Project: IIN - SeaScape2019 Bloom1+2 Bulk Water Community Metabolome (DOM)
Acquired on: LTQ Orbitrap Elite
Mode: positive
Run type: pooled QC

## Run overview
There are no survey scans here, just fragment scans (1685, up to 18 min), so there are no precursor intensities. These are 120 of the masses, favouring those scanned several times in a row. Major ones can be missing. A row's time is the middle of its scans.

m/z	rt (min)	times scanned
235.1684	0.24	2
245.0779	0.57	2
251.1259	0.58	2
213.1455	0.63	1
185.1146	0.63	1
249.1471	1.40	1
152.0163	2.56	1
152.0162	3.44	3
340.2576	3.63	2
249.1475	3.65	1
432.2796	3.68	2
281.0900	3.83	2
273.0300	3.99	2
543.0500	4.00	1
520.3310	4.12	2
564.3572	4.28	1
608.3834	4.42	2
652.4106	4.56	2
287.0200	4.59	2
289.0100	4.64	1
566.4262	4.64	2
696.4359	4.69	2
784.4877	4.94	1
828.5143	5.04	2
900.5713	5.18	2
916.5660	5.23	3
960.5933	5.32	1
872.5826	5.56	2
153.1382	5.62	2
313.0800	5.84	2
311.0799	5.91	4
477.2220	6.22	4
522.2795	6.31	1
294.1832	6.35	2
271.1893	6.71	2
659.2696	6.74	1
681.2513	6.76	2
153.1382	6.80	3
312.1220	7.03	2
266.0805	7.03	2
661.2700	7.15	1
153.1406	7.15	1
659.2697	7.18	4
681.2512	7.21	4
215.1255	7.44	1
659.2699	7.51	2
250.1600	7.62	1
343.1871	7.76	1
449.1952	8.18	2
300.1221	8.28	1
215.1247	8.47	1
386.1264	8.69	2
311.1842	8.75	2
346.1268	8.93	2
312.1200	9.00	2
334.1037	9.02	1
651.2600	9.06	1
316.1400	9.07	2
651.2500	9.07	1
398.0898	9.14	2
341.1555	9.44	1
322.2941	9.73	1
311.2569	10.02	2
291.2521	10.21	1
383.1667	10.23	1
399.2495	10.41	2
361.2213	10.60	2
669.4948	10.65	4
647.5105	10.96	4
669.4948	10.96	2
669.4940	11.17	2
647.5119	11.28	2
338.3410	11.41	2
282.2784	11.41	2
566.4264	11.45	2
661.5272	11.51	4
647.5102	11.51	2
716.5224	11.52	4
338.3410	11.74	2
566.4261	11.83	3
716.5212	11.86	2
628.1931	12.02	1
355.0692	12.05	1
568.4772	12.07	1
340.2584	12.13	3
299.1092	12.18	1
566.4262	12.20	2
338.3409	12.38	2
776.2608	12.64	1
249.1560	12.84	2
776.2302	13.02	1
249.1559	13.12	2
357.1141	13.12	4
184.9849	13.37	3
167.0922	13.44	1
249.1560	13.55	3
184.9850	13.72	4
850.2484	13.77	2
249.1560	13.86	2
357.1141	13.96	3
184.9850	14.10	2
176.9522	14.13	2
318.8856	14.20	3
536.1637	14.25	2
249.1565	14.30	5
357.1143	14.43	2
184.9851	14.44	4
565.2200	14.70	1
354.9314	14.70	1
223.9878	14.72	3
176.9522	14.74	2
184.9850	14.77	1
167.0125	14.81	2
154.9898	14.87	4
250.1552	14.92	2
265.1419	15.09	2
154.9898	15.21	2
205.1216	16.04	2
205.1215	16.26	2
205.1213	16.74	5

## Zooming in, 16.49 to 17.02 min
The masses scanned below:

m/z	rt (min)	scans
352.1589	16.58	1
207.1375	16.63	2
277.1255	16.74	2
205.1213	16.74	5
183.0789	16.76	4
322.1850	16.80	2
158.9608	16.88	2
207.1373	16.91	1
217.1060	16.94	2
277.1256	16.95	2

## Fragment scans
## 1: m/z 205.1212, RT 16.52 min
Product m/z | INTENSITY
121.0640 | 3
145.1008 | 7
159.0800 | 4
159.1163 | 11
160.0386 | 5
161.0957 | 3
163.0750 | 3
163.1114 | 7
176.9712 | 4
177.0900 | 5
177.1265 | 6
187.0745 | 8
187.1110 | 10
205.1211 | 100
Ion formula C13H17O2+; adduct and structure open. Confidence 1.00.
Peak assignments:
121.0640: C8H9O+
145.1008: C11H13+
159.0800: C11H11O+
159.1163: C12H15+
161.0957: C11H13O+
163.0750: C10H11O2+
163.1114: C11H15O+
177.0900: C11H13O2+
177.1265: C12H17O+
187.1110: C13H15O+
205.1211: precursor

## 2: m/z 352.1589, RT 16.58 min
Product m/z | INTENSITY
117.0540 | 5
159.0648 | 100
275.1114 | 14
[M+NH4]+ of C14H22O9; a weak lead is [2-acetyloxy-3-(2,3-diacetyloxypropoxy)propyl] acetate, CC(=O)OCC(COCC(COC(C)=O)OC(C)=O)OC(C)=O or something close to it. Confidence 0.51.
Peak assignments:
117.0540: C5H9O3+
159.0648: C7H11O4+
275.1114: C12H19O7+
Candidates for C14H22O9 [M+NH4]+, with the chance of each:
[2-acetyloxy-3-(2,3-diacetyloxypropoxy)propyl] acetate, CC(=O)OCC(COCC(COC(C)=O)OC(C)=O)OC(C)=O, p=27%
CC(=O)OCC(COC(C)=O)OC(COC(C)=O)COC(C)=O, p=13%
CC(=O)OCC(COC(C)=O)OCC(COC(C)=O)OC(C)=O, p=9%
something else, p=51%

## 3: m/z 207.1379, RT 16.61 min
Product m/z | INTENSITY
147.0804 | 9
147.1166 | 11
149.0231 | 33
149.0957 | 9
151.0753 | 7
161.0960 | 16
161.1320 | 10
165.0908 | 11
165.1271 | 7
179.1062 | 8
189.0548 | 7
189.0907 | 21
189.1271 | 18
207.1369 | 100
Ion formula C13H19O2+; adduct and structure open. Confidence 1.00.
Peak assignments:
147.0804: C10H11O+
147.1166: C11H15+
149.0957: C10H13O+
151.0753: C9H11O2+
161.0960: C11H13O+
161.1320: C12H17+
165.0908: C10H13O2+
165.1271: C11H17O+
179.1062: C11H15O2+
189.1271: C13H17O+
207.1369: precursor

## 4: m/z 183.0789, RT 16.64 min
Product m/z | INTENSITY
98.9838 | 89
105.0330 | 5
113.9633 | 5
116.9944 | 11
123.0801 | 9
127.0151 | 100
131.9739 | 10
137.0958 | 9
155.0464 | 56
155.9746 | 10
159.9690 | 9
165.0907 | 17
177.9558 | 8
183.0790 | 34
Tentative composition C13H11O+. The call may need more than this one scan. Some main peaks are unassigned, so the spectrum may be mixed.

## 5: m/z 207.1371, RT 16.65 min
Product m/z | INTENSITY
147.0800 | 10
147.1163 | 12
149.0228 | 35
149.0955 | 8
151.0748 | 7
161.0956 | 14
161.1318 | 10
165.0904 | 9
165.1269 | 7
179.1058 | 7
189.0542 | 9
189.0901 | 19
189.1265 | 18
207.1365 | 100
Ion formula C13H19O2+; adduct and structure open. Confidence 1.00.
Peak assignments:
147.0800: C10H11O+
147.1163: C11H15+
149.0955: C10H13O+
151.0748: C9H11O2+
161.0956: C11H13O+
161.1318: C12H17+
165.0904: C10H13O2+
165.1269: C11H17O+
179.1058: C11H15O2+
189.1265: C13H17O+
207.1365: precursor

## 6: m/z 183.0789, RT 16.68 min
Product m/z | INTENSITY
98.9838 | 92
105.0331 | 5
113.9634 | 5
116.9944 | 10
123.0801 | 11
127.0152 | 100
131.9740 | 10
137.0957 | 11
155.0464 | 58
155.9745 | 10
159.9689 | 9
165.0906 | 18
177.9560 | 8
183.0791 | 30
Tentative composition C13H11O+. The call may need more than this one scan. Some main peaks are unassigned, so the spectrum may be mixed.

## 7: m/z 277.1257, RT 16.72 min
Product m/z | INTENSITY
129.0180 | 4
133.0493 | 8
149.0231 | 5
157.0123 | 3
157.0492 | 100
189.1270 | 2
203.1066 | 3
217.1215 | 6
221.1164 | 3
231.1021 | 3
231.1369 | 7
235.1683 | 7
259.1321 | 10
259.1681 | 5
[M+H]+ of C12H20O7; probably Triethyl citrate, CCOC(=O)CC(O)(CC(=O)OCC)C(=O)OCC or a near isomer. Confidence 0.78.
Peak assignments:
129.0180: C5H5O4+
133.0493: C5H9O4+
149.0231: C8H5O3+
157.0492: C7H9O4+
Candidates for C12H20O7 [M+H]+, with the chance of each:
Triethyl citrate, CCOC(=O)CC(O)(CC(=O)OCC)C(=O)OCC, p=30%
diethyl 3-hydroxy-3-(2-methoxyacetyl)pentanedioate, CCOC(=O)CC(O)(CC(=O)OCC)C(=O)COC, p=3%
something else, p=67%

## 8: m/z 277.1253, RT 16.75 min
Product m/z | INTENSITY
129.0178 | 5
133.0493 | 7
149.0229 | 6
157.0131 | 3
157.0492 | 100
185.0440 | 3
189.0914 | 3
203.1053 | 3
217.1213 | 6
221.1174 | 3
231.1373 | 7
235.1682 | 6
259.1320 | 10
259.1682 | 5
[M+H]+ of C12H20O7; probably Triethyl citrate, CCOC(=O)CC(O)(CC(=O)OCC)C(=O)OCC or a near isomer. Confidence 0.78.
Peak assignments:
129.0178: C5H5O4+
133.0493: C5H9O4+
149.0229: C8H5O3+
157.0492: C7H9O4+
Candidates for C12H20O7 [M+H]+, with the chance of each:
Triethyl citrate, CCOC(=O)CC(O)(CC(=O)OCC)C(=O)OCC, p=30%
diethyl 3-hydroxy-3-(2-methoxyacetyl)pentanedioate, CCOC(=O)CC(O)(CC(=O)OCC)C(=O)COC, p=3%
something else, p=67%

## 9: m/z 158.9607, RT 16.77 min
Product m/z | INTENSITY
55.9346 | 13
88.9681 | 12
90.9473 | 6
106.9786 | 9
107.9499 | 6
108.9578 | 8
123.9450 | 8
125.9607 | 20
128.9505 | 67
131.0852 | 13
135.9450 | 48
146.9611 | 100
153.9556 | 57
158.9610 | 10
Reads as inorganic or metal-containing ion. Confidence 0.80.

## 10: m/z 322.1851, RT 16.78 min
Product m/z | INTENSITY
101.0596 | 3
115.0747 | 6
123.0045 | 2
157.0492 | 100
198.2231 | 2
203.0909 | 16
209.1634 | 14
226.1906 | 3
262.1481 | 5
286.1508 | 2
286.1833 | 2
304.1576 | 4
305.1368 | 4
Tentative composition C14H28NO7+. The call may need more than this one scan. Confidence 0.57.
Peak assignments:
115.0747: C6H11O2+
157.0492: C7H9O4+
203.0909: C9H15O5+

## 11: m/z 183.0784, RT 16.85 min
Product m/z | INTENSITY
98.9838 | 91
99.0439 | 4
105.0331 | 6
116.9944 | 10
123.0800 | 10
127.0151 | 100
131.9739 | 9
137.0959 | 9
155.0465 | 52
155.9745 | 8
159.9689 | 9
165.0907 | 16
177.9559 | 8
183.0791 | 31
Mass differences fit C2H4 to 155.0465, C4H8 to 127.0151.

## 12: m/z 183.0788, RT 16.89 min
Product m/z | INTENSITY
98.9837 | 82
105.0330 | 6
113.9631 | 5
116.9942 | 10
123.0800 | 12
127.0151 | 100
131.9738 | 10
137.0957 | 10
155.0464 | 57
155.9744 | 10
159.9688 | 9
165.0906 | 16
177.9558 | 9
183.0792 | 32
Tentative composition C13H11O+. The call may need more than this one scan. Some main peaks are unassigned, so the spectrum may be mixed.

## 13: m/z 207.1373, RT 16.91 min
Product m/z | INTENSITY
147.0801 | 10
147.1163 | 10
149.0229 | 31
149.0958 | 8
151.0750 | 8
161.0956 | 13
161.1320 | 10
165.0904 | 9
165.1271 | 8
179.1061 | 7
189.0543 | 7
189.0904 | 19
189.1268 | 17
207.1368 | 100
Ion formula C13H19O2+; adduct and structure open. Confidence 1.00.
Peak assignments:
147.0801: C10H11O+
147.1163: C11H15+
149.0958: C10H13O+
151.0750: C9H11O2+
161.0956: C11H13O+
161.1320: C12H17+
165.0904: C10H13O2+
165.1271: C11H17O+
179.1061: C11H15O2+
189.1268: C13H17O+
207.1368: precursor

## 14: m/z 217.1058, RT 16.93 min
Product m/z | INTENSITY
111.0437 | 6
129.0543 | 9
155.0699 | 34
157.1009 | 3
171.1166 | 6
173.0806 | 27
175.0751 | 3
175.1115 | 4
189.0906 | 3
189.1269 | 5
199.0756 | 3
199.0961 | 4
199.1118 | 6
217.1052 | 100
Tentative composition C10H17O5+. The call may need more than this one scan. Confidence 0.79.
Peak assignments:
111.0437: C6H7O2+
129.0543: C6H9O3+
155.0699: C8H11O3+
173.0806: C8H13O4+
199.0961: C10H15O4+
217.1052: precursor
Candidates, with the chance of each:
bis(2-hydroxyethyl) hexanedioate, O=C(CCCCC(=O)OCCO)OCCO as [M+H-H2O]+, p=10%
Lactone G (AA-DEG), O=C1CCCCC(=O)OCCOCCO1 as [M+H]+, p=10%
6-[2-(2-hydroxyethoxy)ethoxy]-6-oxohexanoic acid, O=C(O)CCCCC(=O)OCCOCCO as [M+H-H2O]+, p=7%
something else, p=73%

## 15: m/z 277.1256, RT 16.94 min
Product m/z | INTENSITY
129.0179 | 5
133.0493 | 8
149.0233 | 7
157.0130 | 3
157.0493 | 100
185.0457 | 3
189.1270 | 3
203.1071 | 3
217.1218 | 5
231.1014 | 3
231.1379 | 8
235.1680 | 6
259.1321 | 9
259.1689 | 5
[M+H]+ of C12H20O7; probably Triethyl citrate, CCOC(=O)CC(O)(CC(=O)OCC)C(=O)OCC or a near isomer. Confidence 0.78.
Peak assignments:
129.0179: C5H5O4+
133.0493: C5H9O4+
149.0233: C8H5O3+
157.0493: C7H9O4+
Candidates for C12H20O7 [M+H]+, with the chance of each:
Triethyl citrate, CCOC(=O)CC(O)(CC(=O)OCC)C(=O)OCC, p=30%
diethyl 3-hydroxy-3-(2-methoxyacetyl)pentanedioate, CCOC(=O)CC(O)(CC(=O)OCC)C(=O)COC, p=3%
something else, p=67%

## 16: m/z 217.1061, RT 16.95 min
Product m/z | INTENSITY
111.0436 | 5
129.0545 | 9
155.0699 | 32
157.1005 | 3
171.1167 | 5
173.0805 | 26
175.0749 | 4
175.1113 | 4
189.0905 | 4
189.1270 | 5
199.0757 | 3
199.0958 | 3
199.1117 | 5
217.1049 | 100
Tentative composition C10H17O5+. Confidence 0.66.
Peak assignments:
111.0436: C6H7O2+
129.0545: C6H9O3+
155.0699: C8H11O3+
173.0805: C8H13O4+
199.0958: C10H15O4+
217.1049: precursor

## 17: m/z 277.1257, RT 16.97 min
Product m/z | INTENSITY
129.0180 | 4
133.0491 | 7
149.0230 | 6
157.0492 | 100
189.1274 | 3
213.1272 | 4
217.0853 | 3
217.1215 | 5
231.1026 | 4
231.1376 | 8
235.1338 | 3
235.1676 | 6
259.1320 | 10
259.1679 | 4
[M+H]+ of C12H20O7; probably Triethyl citrate, CCOC(=O)CC(O)(CC(=O)OCC)C(=O)OCC or a near isomer. Confidence 0.78.
Peak assignments:
133.0491: C5H9O4+
149.0230: C8H5O3+
157.0492: C7H9O4+
Candidates for C12H20O7 [M+H]+, with the chance of each:
Triethyl citrate, CCOC(=O)CC(O)(CC(=O)OCC)C(=O)OCC, p=30%
diethyl 3-hydroxy-3-(2-methoxyacetyl)pentanedioate, CCOC(=O)CC(O)(CC(=O)OCC)C(=O)COC, p=3%
something else, p=67%

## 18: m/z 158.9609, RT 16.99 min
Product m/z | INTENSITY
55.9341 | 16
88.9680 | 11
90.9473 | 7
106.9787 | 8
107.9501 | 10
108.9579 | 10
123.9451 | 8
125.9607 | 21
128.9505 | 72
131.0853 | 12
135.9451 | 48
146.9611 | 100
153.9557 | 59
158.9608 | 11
Reads as inorganic or metal-containing ion. Confidence 0.80.

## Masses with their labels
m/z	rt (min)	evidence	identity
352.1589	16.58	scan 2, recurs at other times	tentatively [2-acetyloxy-3-(2,3-diacetyloxypropoxy)propyl] acetate or an isomer, C14H22O9 [M+NH4]+ (perhaps background, or a peak's tail)
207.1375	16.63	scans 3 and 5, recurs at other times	C13H19O2+ (perhaps background, or a peak's tail)
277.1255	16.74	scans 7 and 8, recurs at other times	likely Triethyl citrate or an isomer, C12H20O7 [M+H]+, usually a lab contaminant (perhaps background, or a peak's tail)
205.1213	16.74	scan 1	C13H17O2+
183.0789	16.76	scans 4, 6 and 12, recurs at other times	tentatively C13H11O+ (the spectrum may be mixed) (perhaps background, or a peak's tail)
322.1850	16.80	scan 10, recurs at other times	tentatively C14H28NO7+ (perhaps background, or a peak's tail)
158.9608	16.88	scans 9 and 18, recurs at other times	probably an inorganic or metal-containing ion (perhaps background, or a peak's tail)
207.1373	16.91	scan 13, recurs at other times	C13H19O2+ (perhaps background, or a peak's tail)
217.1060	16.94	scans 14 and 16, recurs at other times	tentatively C10H17O5+ (perhaps background, or a peak's tail)
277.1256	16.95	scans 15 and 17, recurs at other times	likely Triethyl citrate or an isomer, C12H20O7 [M+H]+, usually a lab contaminant (perhaps background, or a peak's tail)